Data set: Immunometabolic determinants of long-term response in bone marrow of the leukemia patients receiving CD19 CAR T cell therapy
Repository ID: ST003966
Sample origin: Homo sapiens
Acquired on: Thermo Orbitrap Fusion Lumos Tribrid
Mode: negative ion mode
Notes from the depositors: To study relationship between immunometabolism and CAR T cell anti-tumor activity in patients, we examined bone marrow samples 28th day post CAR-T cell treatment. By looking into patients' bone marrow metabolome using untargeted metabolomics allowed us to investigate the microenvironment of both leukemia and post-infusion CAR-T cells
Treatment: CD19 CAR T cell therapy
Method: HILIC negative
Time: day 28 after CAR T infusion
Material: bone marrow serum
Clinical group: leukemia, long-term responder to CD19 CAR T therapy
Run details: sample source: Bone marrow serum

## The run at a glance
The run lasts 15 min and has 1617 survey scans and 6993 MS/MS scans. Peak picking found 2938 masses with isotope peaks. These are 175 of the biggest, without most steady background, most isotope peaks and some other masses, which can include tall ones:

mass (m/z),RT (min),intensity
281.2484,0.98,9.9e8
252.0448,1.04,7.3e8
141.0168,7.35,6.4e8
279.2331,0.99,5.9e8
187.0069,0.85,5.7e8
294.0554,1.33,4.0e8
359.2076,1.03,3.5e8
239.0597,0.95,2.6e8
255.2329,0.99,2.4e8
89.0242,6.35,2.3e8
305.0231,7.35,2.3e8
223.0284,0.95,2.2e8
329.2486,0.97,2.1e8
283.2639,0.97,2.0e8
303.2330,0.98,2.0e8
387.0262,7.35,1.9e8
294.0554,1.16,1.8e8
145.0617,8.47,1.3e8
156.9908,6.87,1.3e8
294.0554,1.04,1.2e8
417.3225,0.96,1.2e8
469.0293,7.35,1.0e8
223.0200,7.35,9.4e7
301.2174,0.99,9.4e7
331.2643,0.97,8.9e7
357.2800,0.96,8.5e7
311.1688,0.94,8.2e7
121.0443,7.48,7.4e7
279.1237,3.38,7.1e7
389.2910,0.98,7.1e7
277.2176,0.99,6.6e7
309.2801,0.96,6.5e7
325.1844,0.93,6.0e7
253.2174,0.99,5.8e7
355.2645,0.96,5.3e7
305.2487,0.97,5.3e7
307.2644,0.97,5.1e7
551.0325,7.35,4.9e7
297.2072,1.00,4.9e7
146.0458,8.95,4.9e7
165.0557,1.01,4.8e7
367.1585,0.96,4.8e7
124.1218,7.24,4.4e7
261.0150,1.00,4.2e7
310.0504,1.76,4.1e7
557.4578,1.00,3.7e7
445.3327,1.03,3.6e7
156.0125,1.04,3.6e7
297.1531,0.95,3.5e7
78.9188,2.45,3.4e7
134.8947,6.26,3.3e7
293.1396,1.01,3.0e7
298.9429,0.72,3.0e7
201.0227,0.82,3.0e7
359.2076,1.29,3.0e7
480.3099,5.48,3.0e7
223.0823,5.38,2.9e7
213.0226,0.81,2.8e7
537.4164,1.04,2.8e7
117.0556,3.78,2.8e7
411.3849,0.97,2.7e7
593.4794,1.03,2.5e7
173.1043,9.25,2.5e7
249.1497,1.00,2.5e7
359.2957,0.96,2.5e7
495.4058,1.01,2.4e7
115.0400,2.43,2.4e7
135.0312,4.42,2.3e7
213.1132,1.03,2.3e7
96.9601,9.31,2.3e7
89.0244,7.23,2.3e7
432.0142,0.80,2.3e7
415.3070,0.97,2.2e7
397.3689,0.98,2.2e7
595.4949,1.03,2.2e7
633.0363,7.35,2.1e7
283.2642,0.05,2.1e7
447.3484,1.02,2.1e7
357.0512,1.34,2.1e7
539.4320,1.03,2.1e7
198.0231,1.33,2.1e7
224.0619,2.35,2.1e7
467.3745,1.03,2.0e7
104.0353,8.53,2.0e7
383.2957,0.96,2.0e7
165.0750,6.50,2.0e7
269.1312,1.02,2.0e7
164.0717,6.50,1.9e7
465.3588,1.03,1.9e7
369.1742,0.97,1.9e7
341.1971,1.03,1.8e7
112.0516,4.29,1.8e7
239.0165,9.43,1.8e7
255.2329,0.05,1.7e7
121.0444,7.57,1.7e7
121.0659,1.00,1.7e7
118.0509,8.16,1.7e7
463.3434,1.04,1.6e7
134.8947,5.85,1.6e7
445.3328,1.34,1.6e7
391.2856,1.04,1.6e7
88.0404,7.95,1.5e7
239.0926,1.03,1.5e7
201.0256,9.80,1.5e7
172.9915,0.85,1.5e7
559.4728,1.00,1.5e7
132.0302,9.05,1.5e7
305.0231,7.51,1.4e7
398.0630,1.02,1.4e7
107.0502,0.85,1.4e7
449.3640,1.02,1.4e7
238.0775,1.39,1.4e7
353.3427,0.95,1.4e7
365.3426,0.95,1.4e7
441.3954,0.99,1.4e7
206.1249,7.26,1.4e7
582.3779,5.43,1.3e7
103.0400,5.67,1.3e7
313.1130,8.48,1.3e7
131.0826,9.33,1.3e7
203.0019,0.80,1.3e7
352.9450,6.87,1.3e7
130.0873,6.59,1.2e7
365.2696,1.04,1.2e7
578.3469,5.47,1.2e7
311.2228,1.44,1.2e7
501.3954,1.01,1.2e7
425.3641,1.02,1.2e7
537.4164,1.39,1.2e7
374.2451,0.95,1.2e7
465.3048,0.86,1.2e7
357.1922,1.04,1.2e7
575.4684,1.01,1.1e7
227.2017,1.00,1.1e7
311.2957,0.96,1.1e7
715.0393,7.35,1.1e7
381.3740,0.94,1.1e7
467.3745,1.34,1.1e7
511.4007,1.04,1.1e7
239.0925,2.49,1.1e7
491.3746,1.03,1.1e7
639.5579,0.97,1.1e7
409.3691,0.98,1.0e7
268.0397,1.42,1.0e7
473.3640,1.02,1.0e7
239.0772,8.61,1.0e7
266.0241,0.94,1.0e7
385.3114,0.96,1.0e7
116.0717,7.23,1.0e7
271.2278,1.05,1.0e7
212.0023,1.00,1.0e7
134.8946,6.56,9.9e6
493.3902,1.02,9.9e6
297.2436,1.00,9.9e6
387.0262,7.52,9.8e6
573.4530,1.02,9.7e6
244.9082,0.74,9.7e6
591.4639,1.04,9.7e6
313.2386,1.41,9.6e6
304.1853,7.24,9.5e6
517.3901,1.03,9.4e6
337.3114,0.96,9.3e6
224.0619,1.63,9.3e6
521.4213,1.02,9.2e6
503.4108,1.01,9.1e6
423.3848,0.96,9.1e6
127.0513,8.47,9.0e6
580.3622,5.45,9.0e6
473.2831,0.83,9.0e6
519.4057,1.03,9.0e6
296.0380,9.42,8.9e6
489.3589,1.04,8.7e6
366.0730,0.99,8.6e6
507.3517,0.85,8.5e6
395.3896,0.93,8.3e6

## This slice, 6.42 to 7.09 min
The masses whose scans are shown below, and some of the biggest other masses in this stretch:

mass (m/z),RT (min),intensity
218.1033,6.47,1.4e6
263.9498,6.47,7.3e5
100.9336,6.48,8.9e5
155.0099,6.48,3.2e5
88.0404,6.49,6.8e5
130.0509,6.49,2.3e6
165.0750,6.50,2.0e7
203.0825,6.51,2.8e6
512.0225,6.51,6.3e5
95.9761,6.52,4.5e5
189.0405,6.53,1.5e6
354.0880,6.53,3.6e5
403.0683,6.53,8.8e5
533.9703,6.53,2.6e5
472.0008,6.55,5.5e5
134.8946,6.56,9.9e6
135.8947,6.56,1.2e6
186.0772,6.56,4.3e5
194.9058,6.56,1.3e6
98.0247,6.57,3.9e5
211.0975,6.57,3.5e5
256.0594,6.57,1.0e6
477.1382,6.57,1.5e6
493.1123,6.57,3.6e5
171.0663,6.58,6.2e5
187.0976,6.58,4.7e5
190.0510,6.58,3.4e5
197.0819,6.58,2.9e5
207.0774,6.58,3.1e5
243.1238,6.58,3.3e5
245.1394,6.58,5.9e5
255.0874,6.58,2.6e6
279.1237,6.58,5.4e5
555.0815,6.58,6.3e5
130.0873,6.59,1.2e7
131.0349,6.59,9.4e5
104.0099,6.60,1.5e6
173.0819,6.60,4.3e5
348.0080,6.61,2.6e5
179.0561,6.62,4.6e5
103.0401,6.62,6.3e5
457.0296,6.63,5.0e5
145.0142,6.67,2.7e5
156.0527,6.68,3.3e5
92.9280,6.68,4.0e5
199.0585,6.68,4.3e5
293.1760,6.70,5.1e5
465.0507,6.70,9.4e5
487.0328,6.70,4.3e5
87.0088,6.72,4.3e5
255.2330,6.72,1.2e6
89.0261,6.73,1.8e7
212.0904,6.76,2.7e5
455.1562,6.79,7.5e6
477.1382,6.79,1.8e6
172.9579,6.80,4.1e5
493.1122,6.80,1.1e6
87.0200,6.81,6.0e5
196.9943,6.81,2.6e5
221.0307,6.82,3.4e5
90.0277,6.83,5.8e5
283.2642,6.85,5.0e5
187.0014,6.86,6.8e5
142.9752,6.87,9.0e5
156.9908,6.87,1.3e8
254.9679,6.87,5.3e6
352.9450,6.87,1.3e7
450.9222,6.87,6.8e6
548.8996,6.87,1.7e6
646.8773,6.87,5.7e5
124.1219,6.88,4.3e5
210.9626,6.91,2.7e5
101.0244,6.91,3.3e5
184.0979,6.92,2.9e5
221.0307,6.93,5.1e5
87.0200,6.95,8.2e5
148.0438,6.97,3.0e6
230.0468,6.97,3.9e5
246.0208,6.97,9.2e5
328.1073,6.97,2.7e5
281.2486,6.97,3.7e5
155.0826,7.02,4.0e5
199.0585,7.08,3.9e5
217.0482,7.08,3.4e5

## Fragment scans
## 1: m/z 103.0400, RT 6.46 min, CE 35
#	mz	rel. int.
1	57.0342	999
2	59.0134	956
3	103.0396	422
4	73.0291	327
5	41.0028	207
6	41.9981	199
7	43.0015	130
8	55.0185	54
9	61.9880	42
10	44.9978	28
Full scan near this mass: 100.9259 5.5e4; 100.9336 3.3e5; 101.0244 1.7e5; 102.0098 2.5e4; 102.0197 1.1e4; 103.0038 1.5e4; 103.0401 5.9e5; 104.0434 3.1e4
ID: Composition C4H7O3-; not identified further. Estimated probability 1.00.
Peak formulas, by exact mass:
  m/z 103.0396 C4H7O3- precursor
  m/z 73.0291 C3H5O2- loss of CH2O
  m/z 59.0134 C2H3O2- loss of C2H4O
  m/z 57.0342 C3H5O- loss of CH2O2
  m/z 55.0185 C3H3O- loss of CH4O2
  m/z 41.0028 C2HO- loss of C2H6O2

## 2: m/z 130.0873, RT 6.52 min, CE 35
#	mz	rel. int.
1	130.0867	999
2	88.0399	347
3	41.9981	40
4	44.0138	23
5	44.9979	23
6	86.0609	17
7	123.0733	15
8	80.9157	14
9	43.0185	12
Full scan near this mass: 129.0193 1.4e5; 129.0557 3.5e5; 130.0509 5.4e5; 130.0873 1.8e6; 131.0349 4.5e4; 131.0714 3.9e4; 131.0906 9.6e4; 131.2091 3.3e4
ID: Composition C6H12NO2-; not identified further. Estimated probability 1.00. Likely class: Carboxylic acids and derivatives.
Peak formulas, by exact mass:
  m/z 130.0867 C6H12NO2- precursor
  m/z 88.0399 C3H6NO2- loss of C3H6
  m/z 86.0609 C4H8NO- loss of C2H4O
  m/z 44.9979 CHO2- loss of C5H11N
  m/z 44.0138 CH2NO- loss of C5H10O
  m/z 41.9981 CNO- loss of C5H12O

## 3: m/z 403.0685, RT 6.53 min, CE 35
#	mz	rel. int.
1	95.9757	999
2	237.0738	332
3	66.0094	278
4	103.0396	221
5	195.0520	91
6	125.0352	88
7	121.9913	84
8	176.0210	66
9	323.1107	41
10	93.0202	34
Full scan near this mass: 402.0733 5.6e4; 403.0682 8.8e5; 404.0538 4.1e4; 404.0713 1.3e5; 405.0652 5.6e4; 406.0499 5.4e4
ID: Composition C19H15O10-; not identified further. A better scan would help confirm this. Some main peaks are unassigned, so the spectrum may be mixed.

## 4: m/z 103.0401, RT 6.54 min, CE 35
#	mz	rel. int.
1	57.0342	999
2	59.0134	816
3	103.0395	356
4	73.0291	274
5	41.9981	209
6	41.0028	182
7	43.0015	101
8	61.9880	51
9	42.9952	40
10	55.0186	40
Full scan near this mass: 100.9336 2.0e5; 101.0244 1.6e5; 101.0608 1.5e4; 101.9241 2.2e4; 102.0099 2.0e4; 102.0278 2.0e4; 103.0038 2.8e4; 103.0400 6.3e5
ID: Composition C4H7O3-; not identified further. Estimated probability 1.00.
Peak formulas, by exact mass:
  m/z 103.0395 C4H7O3- precursor
  m/z 73.0291 C3H5O2- loss of CH2O
  m/z 59.0134 C2H3O2- loss of C2H4O
  m/z 57.0342 C3H5O- loss of CH2O2
  m/z 41.0028 C2HO- loss of C2H6O2

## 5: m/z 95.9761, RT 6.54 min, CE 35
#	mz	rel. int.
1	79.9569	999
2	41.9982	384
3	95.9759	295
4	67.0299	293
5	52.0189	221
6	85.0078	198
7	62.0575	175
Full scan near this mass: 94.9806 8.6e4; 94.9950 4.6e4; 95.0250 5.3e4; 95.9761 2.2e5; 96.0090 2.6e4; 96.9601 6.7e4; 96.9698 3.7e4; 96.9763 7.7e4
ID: Not annotated.

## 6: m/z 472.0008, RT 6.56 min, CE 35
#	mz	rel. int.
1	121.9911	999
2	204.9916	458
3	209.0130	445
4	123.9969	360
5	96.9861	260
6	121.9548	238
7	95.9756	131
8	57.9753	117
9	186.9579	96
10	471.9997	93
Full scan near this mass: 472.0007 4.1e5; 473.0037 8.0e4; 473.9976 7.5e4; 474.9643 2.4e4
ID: Likely formula C12H15N5O9S2 ([M+Cl]-, ion C12H15ClN5O9S2-). Estimated probability 0.79.
Peak formulas, by exact mass:
  m/z 471.9997 C12H15ClN5O9S2- precursor
  m/z 209.0130 C7H5N4O2S-
  m/z 186.9579 C2H4ClN2O4S-
  m/z 123.9969 C4H2N3S-
  m/z 121.9911 C2H4NO3S-
  m/z 121.9548 CNO4S-
  m/z 96.9861 C3HN2S-
  m/z 57.9753 CNS-
Candidates for C12H15N5O9S2 [M+Cl]-, with the chance of each:
  Tigemonam, CC1(C)C(NC(=O)C(=NOCC(=O)O)c2csc(=N)[nH]2)C(=O)N1OS(=O)(=O)O 46%
  something else 54%

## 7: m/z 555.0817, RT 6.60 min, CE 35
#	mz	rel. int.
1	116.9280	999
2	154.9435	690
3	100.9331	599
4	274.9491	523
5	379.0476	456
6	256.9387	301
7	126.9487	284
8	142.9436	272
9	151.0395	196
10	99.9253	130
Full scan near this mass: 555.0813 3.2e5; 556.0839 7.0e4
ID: Likely inorganic or metal-containing ion. Estimated probability 0.80.

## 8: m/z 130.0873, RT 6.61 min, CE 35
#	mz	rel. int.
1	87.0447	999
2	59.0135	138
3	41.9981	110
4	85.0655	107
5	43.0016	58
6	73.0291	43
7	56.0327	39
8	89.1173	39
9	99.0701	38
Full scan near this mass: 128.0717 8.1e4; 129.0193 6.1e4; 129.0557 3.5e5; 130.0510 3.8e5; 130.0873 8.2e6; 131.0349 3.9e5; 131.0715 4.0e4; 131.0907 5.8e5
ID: Composition C6H12NO2-; not identified further. Estimated probability 1.00.
Peak formulas, by exact mass:
  m/z 87.0447 C4H7O2- loss of C2H5N
  m/z 85.0655 C5H9O- loss of CH3NO
  m/z 73.0291 C3H5O2- loss of C3H7N
  m/z 59.0135 C2H3O2- loss of C4H9N
  m/z 41.9981 CNO- loss of C5H12O

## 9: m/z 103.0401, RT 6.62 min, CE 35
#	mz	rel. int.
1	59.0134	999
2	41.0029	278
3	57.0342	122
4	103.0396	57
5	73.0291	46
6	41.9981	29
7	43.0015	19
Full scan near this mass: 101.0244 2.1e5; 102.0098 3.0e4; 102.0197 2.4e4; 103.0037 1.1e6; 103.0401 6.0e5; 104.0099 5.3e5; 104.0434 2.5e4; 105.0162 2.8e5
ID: Composition C4H7O3-; not identified further. Estimated probability 1.00.
Peak formulas, by exact mass:
  m/z 103.0396 C4H7O3- precursor
  m/z 73.0291 C3H5O2- loss of CH2O
  m/z 59.0134 C2H3O2- loss of C2H4O
  m/z 57.0342 C3H5O- loss of CH2O2
  m/z 41.0029 C2HO- loss of C2H6O2

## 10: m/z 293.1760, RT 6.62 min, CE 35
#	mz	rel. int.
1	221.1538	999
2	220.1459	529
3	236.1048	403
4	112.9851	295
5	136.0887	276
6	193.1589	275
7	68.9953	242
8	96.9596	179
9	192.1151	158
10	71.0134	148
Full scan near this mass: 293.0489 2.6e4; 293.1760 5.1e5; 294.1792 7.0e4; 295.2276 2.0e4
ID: Likely formula C17H26O4 ([M-H]-, ion C17H25O4-). Estimated probability 0.95.
Peak formulas, by exact mass:
  m/z 236.1048 C13H16O4-•
  m/z 221.1538 C14H21O2- loss of C3H4O2
  m/z 220.1459 C14H20O2-•
  m/z 193.1589 C13H21O- loss of C4H4O3
  m/z 192.1151 C12H16O2-•
  m/z 136.0887 C9H12O-•
  m/z 71.0134 C3H3O2-
Candidates for C17H26O4 [M-H]-, with the chance of each:
  CC(C)(C)C1=CC(O)(CCC(=O)O)C=C(C(C)(C)C)C1=O 15%
  2-(3,5-ditert-butyl-4-hydroxyphenoxy)propanoic acid, CC(Oc1cc(C(C)(C)C)c(O)c(C(C)(C)C)c1)C(=O)O 11%
  something else 74%

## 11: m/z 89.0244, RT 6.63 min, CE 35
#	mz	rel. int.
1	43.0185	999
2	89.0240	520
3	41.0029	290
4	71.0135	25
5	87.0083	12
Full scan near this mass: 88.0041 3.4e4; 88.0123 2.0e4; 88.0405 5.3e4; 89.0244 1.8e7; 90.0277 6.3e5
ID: Composition C3H5O3-; not identified further. Estimated probability 1.00.
Peak formulas, by exact mass:
  m/z 89.0240 C3H5O3- precursor
  m/z 43.0185 C2H3O- loss of CH2O2
  m/z 41.0029 C2HO- loss of CH4O2

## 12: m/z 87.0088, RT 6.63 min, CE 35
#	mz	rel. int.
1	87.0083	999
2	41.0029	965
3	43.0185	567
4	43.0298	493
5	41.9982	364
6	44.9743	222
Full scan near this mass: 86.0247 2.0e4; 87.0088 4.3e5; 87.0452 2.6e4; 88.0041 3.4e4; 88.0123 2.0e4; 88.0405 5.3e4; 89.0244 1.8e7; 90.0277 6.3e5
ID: Composition C3H3O3-; not identified further. Estimated probability 1.00.
Peak formulas, by exact mass:
  m/z 87.0083 C3H3O3- precursor
  m/z 43.0185 C2H3O- loss of CO2
  m/z 41.0029 C2HO- loss of CH2O2

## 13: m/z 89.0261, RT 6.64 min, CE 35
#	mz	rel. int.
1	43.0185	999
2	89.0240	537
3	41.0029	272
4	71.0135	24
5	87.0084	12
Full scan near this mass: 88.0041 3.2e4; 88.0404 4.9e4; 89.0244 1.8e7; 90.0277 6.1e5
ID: Composition C3H5O3-; not identified further. Estimated probability 0.92.
Peak formulas, by exact mass:
  m/z 89.0240 C3H5O3- precursor
  m/z 43.0185 C2H3O- loss of CH2O2
  m/z 41.0029 C2HO- loss of CH4O2

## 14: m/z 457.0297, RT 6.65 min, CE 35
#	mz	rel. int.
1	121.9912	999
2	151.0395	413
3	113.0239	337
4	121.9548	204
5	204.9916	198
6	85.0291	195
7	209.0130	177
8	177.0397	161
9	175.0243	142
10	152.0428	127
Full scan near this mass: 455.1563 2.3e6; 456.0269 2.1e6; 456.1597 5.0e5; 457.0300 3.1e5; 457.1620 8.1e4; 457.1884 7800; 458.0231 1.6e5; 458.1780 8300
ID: Small ions: 113.0239 C5H5O3-, 85.0291 C4H5O2-. Possible markers: 113.0239 (hexuronic acid or hexose fragment).

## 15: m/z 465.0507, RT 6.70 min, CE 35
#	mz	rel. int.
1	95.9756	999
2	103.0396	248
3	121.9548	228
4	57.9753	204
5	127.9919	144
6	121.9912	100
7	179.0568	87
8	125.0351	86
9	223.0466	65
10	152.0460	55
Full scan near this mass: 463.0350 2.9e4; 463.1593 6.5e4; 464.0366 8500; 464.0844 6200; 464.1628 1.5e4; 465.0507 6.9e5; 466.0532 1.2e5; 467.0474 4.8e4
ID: Small ions: 152.0460 C6H6N3O2-, 125.0351 C5H5N2O2-, 103.0396 C4H7O3-. Formula candidates: C21H13N4O7S-, score 0.26; C13H17N6O9S2-, score 0.17.

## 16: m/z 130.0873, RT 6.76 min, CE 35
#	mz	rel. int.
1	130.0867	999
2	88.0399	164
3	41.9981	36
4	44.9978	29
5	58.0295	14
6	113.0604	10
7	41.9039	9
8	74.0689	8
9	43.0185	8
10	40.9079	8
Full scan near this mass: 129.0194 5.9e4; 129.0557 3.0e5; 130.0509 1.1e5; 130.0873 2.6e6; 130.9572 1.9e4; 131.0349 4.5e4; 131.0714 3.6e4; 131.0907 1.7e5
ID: Composition C6H12NO2-; not identified further. Estimated probability 1.00. Likely class: Carboxylic acids and derivatives.
Peak formulas, by exact mass:
  m/z 130.0867 C6H12NO2- precursor
  m/z 113.0604 C6H9O2- loss of NH3
  m/z 88.0399 C3H6NO2- loss of C3H6
  m/z 58.0295 C2H4NO- loss of C4H8O
  m/z 44.9978 CHO2- loss of C5H11N
  m/z 43.0185 C2H3O- loss of C4H9NO
  m/z 41.9981 CNO- loss of C5H12O

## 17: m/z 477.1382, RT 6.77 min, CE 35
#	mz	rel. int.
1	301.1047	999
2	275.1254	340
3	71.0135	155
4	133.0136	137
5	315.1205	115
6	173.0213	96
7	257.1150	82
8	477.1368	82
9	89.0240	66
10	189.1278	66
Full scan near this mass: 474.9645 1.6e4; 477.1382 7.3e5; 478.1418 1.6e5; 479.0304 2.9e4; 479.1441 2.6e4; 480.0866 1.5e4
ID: Likely formula C21H28O11 ([M+Na-2H]-, ion C21H26NaO11-). This ion alone may not settle the call. Estimated probability 0.91.
Peak formulas, by exact mass:
  m/z 477.1368 C21H26NaO11- precursor
  m/z 315.1205 C16H20NaO5- loss of C5H6O6
  m/z 301.1047 C15H18NaO5- loss of C6H8O6
  m/z 275.1254 C14H20NaO4-
  m/z 257.1150 C14H18NaO3-
  m/z 189.1278 C13H17O-
  m/z 173.0213 C8H6NaO3-
  m/z 133.0136 C4H5O5-
  m/z 89.0240 C3H5O3-
  m/z 71.0135 C3H3O2-

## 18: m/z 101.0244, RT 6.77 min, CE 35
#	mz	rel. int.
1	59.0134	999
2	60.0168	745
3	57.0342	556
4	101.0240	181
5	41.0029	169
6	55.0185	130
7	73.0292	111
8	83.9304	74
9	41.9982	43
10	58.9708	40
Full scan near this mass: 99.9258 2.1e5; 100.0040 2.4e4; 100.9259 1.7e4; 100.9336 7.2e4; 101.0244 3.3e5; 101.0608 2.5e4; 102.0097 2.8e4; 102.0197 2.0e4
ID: Composition C4H5O3-; not identified further. Estimated probability 1.00.
Peak formulas, by exact mass:
  m/z 101.0240 C4H5O3- precursor
  m/z 73.0292 C3H5O2- loss of CO
  m/z 59.0134 C2H3O2- loss of C2H2O
  m/z 57.0342 C3H5O- loss of CO2
  m/z 55.0185 C3H3O- loss of CH2O2
  m/z 41.0029 C2HO- loss of C2H4O2

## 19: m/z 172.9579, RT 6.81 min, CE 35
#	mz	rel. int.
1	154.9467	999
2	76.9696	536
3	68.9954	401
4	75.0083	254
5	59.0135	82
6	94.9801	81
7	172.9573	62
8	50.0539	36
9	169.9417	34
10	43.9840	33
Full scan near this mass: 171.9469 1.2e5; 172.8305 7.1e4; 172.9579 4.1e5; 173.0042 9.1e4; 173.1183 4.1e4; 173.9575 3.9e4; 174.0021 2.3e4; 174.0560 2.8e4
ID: Likely inorganic or metal-containing ion. Estimated probability 0.80.

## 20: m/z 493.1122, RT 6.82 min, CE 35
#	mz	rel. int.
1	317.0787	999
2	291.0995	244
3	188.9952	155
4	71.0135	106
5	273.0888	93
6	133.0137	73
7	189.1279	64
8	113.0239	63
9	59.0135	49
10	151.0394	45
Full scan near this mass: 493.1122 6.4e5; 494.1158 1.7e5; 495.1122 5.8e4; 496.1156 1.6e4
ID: Precursor loses C6H8O6 to 317.0787. Small ions: 113.0239 C5H5O3-, 71.0135 C3H3O2-.

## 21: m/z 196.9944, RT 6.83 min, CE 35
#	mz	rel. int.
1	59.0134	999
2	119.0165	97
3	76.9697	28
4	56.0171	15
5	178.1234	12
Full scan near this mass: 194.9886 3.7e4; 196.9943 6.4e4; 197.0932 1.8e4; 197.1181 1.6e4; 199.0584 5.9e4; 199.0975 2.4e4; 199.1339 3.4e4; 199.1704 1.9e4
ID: Tentative composition C5H9O4S2-. Estimated probability 0.60.
Peak formulas, by exact mass:
  m/z 119.0165 C4H7O2S- loss of CH2O2S
  m/z 59.0134 C2H3O2- loss of C3H6O2S2
Candidates for C4H8O2S2 [M+HCOO]-, with the chance of each:
  1,4-Dithiane-2,5-diol, OC1CSC(O)CS1 24%
  something else 76%

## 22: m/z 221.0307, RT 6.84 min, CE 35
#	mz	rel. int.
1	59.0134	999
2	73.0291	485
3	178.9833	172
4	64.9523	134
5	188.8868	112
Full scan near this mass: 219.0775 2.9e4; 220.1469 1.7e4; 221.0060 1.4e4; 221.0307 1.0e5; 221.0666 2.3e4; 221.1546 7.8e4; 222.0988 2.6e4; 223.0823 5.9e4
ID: Small ions: 73.0291 C3H5O2-, 59.0134 C2H3O2-. Formula candidates: C8H13O3S2-, score 0.32; C7H9O8-, score 0.24. The spectrum may be mixed.

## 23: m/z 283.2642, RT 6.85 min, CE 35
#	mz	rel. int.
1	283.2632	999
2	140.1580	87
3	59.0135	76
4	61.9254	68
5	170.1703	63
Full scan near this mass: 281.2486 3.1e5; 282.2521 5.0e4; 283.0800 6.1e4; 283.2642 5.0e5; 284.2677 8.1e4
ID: Likely formula C18H36O2 ([M-H]-, ion C18H35O2-).

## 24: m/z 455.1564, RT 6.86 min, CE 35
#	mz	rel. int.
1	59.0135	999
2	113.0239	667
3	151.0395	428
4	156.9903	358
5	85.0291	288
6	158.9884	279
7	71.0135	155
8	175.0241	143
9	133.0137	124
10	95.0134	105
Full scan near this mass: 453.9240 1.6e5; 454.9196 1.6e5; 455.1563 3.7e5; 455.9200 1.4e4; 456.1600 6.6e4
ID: Comes out with scan 17, and together they fit one molecule, C21H28O11, as [M+Na-2H]- there and [M-H]- here. So this ion is probably C21H27O11-.
Peak formulas, by exact mass:
  m/z 175.0241 C6H7O6-
  m/z 151.0395 C8H7O3-
  m/z 133.0137 C4H5O5-
  m/z 113.0239 C5H5O3-
  m/z 95.0134 C5H3O2-
  m/z 85.0291 C4H5O2-
  m/z 71.0135 C3H3O2-
  m/z 59.0135 C2H3O2-

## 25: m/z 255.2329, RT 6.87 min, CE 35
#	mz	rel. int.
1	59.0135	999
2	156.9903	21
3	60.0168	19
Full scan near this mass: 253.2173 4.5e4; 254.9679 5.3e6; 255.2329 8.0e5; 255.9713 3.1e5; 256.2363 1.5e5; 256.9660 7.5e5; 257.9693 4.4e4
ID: Likely formula C16H32O2 ([M-H]-, ion C16H31O2-). Estimated probability 0.94. Likely class: Fatty Acyls. The spectrum may be mixed.
Peak formulas, by exact mass:
  m/z 59.0135 C2H3O2- loss of C14H28

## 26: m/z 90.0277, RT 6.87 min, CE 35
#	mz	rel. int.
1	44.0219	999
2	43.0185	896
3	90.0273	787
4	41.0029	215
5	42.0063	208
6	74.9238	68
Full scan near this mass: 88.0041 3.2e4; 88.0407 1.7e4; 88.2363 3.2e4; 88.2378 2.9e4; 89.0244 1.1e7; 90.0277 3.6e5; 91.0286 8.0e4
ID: Composition C3H5O3-; not identified further. What was isolated is the M+1 isotope of that ion.

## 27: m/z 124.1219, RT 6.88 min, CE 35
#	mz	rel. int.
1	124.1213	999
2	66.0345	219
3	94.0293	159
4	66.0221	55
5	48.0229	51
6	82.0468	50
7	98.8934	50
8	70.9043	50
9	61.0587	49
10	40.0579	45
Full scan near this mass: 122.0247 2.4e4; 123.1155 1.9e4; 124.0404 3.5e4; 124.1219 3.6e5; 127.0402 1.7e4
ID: Unknown.

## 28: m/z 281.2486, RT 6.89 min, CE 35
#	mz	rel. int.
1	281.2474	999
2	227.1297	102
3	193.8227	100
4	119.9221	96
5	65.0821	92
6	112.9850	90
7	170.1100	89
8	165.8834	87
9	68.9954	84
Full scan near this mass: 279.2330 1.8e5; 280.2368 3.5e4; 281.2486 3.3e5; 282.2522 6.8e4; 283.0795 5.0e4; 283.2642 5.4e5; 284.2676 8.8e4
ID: Tentative composition C18H33O2-.

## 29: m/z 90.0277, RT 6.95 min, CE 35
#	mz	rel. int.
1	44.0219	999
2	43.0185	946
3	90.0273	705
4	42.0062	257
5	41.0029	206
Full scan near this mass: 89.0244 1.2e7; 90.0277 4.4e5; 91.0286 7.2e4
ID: Composition C3H5O3-; not identified further. What was isolated is the M+1 isotope of that ion.

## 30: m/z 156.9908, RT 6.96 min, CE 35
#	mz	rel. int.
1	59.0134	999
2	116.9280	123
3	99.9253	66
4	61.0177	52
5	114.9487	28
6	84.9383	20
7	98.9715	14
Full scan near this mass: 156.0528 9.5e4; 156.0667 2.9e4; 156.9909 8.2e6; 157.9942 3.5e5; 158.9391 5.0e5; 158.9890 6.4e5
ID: Precursor loses H3PO4 to 59.0134. Small ions: 59.0134 C2H3O2-.

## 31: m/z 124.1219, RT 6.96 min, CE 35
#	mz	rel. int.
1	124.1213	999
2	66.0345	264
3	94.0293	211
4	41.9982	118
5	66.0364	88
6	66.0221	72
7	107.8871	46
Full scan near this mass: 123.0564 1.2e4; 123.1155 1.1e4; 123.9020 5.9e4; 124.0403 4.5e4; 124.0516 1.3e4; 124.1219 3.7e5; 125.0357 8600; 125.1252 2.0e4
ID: Unassigned.

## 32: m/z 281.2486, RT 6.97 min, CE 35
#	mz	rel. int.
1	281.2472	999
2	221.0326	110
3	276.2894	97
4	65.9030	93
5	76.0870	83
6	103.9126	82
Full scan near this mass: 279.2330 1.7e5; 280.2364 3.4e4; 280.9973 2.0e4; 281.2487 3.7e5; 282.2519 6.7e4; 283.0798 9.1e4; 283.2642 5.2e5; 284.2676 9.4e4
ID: Tentative composition C18H33O2-.

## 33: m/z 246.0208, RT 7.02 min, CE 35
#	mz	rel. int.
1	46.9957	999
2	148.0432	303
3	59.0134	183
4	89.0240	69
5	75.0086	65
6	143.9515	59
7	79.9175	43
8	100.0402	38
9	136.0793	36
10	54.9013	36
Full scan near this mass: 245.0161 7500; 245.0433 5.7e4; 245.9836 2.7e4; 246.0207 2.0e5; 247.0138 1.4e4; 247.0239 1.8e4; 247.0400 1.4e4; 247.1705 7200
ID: Precursor loses H3PO4 to 148.0432. Formula candidates: C5H13NO6PS-, score 0.51. The first would be C5H14NO6PS as [M-H]-. If C5H13NO6PS-: peaks explained: 148.0432 C5H10NO2S-, 89.0240 C3H5O3-, 75.0086 C2H3O3-, 59.0134 C2H3O2-, 46.9957 CH3S-.

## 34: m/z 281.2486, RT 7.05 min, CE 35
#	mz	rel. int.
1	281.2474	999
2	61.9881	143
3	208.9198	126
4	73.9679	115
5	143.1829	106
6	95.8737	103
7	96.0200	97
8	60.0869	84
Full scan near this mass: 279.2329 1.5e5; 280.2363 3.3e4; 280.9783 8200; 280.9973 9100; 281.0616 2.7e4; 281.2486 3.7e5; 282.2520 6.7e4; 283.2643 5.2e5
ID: Tentative composition C18H33O2-.

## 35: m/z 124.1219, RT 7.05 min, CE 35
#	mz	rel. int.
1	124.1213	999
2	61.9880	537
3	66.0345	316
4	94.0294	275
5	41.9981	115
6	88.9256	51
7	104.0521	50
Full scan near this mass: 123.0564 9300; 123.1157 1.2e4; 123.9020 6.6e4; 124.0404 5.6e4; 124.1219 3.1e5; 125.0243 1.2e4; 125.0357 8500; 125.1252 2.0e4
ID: Unknown.

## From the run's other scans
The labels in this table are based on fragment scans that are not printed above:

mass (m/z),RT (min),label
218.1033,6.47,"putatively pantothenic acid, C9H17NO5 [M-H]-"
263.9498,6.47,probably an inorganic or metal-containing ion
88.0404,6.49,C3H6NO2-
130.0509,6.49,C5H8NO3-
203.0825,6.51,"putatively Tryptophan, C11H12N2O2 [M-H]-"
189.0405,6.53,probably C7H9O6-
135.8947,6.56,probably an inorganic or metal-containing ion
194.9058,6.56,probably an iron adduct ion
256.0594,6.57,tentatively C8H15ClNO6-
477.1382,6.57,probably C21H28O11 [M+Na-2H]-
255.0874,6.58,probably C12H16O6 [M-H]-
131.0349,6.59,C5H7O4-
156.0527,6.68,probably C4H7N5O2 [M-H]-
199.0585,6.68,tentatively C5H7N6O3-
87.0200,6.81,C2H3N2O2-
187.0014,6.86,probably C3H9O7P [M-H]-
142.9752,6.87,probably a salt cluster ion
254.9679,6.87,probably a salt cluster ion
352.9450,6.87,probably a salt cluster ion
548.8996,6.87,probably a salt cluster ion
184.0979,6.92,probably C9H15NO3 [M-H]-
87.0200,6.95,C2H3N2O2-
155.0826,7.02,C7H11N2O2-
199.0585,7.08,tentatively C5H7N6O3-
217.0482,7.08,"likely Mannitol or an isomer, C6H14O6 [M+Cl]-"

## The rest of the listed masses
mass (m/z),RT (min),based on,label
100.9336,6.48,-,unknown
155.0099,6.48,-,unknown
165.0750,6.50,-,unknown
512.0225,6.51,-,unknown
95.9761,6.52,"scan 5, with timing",probably an in-source fragment of the molecule that gives 472.0008 (C12H15N5O9S2)
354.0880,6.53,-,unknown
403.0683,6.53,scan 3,probably C19H15O10- (the spectrum may be mixed)
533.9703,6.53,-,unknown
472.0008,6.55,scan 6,probably C12H15N5O9S2 [M+Cl]-
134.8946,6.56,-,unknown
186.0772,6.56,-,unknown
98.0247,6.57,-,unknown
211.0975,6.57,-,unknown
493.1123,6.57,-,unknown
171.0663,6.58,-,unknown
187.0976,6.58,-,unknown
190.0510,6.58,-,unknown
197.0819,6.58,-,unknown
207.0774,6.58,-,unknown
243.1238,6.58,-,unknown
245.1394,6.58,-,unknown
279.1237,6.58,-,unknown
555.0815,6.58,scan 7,probably an inorganic or metal-containing ion
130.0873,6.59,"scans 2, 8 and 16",C6H12NO2-
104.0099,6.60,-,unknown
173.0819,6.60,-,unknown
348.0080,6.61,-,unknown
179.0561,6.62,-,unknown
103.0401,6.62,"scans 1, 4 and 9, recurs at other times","C4H7O3- (perhaps background, or a peak's tail)"
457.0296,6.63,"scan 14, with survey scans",probably an isotope peak of 456.0269
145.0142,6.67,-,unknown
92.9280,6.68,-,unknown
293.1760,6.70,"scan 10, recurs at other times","probably C17H26O4 [M-H]- (perhaps background, or a peak's tail)"
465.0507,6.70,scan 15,unknown
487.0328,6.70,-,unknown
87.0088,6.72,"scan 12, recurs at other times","C3H3O3- (perhaps background, or a peak's tail)"
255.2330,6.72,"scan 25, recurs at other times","probably C16H32O2 [M-H]- (the spectrum may be mixed) (perhaps background, or a peak's tail)"
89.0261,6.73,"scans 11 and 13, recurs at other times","C3H5O3- (perhaps background, or a peak's tail)"
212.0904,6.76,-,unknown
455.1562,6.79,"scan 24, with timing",probably [M-H]- of the molecule that gives 477.1382 (C21H28O11)
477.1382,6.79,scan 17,probably C21H28O11 [M+Na-2H]-
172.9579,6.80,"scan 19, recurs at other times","probably an inorganic or metal-containing ion (perhaps background, or a peak's tail)"
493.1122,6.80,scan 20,unknown
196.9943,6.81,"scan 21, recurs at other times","tentatively C5H9O4S2- (perhaps background, or a peak's tail)"
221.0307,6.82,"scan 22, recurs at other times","unknown (perhaps background, or a peak's tail)"
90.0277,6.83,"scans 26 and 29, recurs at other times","perhaps an isotope peak of C3H5O3- (perhaps background, or a peak's tail)"
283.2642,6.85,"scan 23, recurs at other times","probably C18H36O2 [M-H]- (perhaps background, or a peak's tail)"
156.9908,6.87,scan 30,unknown
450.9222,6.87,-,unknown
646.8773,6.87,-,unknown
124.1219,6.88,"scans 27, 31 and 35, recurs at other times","unknown (perhaps background, or a peak's tail)"
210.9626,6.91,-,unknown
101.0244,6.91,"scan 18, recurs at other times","C4H5O3- (perhaps background, or a peak's tail)"
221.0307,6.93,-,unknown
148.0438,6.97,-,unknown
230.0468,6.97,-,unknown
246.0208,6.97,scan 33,unknown
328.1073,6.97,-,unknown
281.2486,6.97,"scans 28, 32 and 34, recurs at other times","tentatively C18H33O2- (perhaps background, or a peak's tail)"

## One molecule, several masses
- At 6.55 min, 2 masses probably come from one molecule, C12H15N5O9S2: 472.0008 [M+Cl]- and 95.9761 fragment.
- At 6.79 min, 2 masses probably come from one molecule, C21H28O11: 477.1382 [M+Na-2H]- and 455.1562 [M-H]-.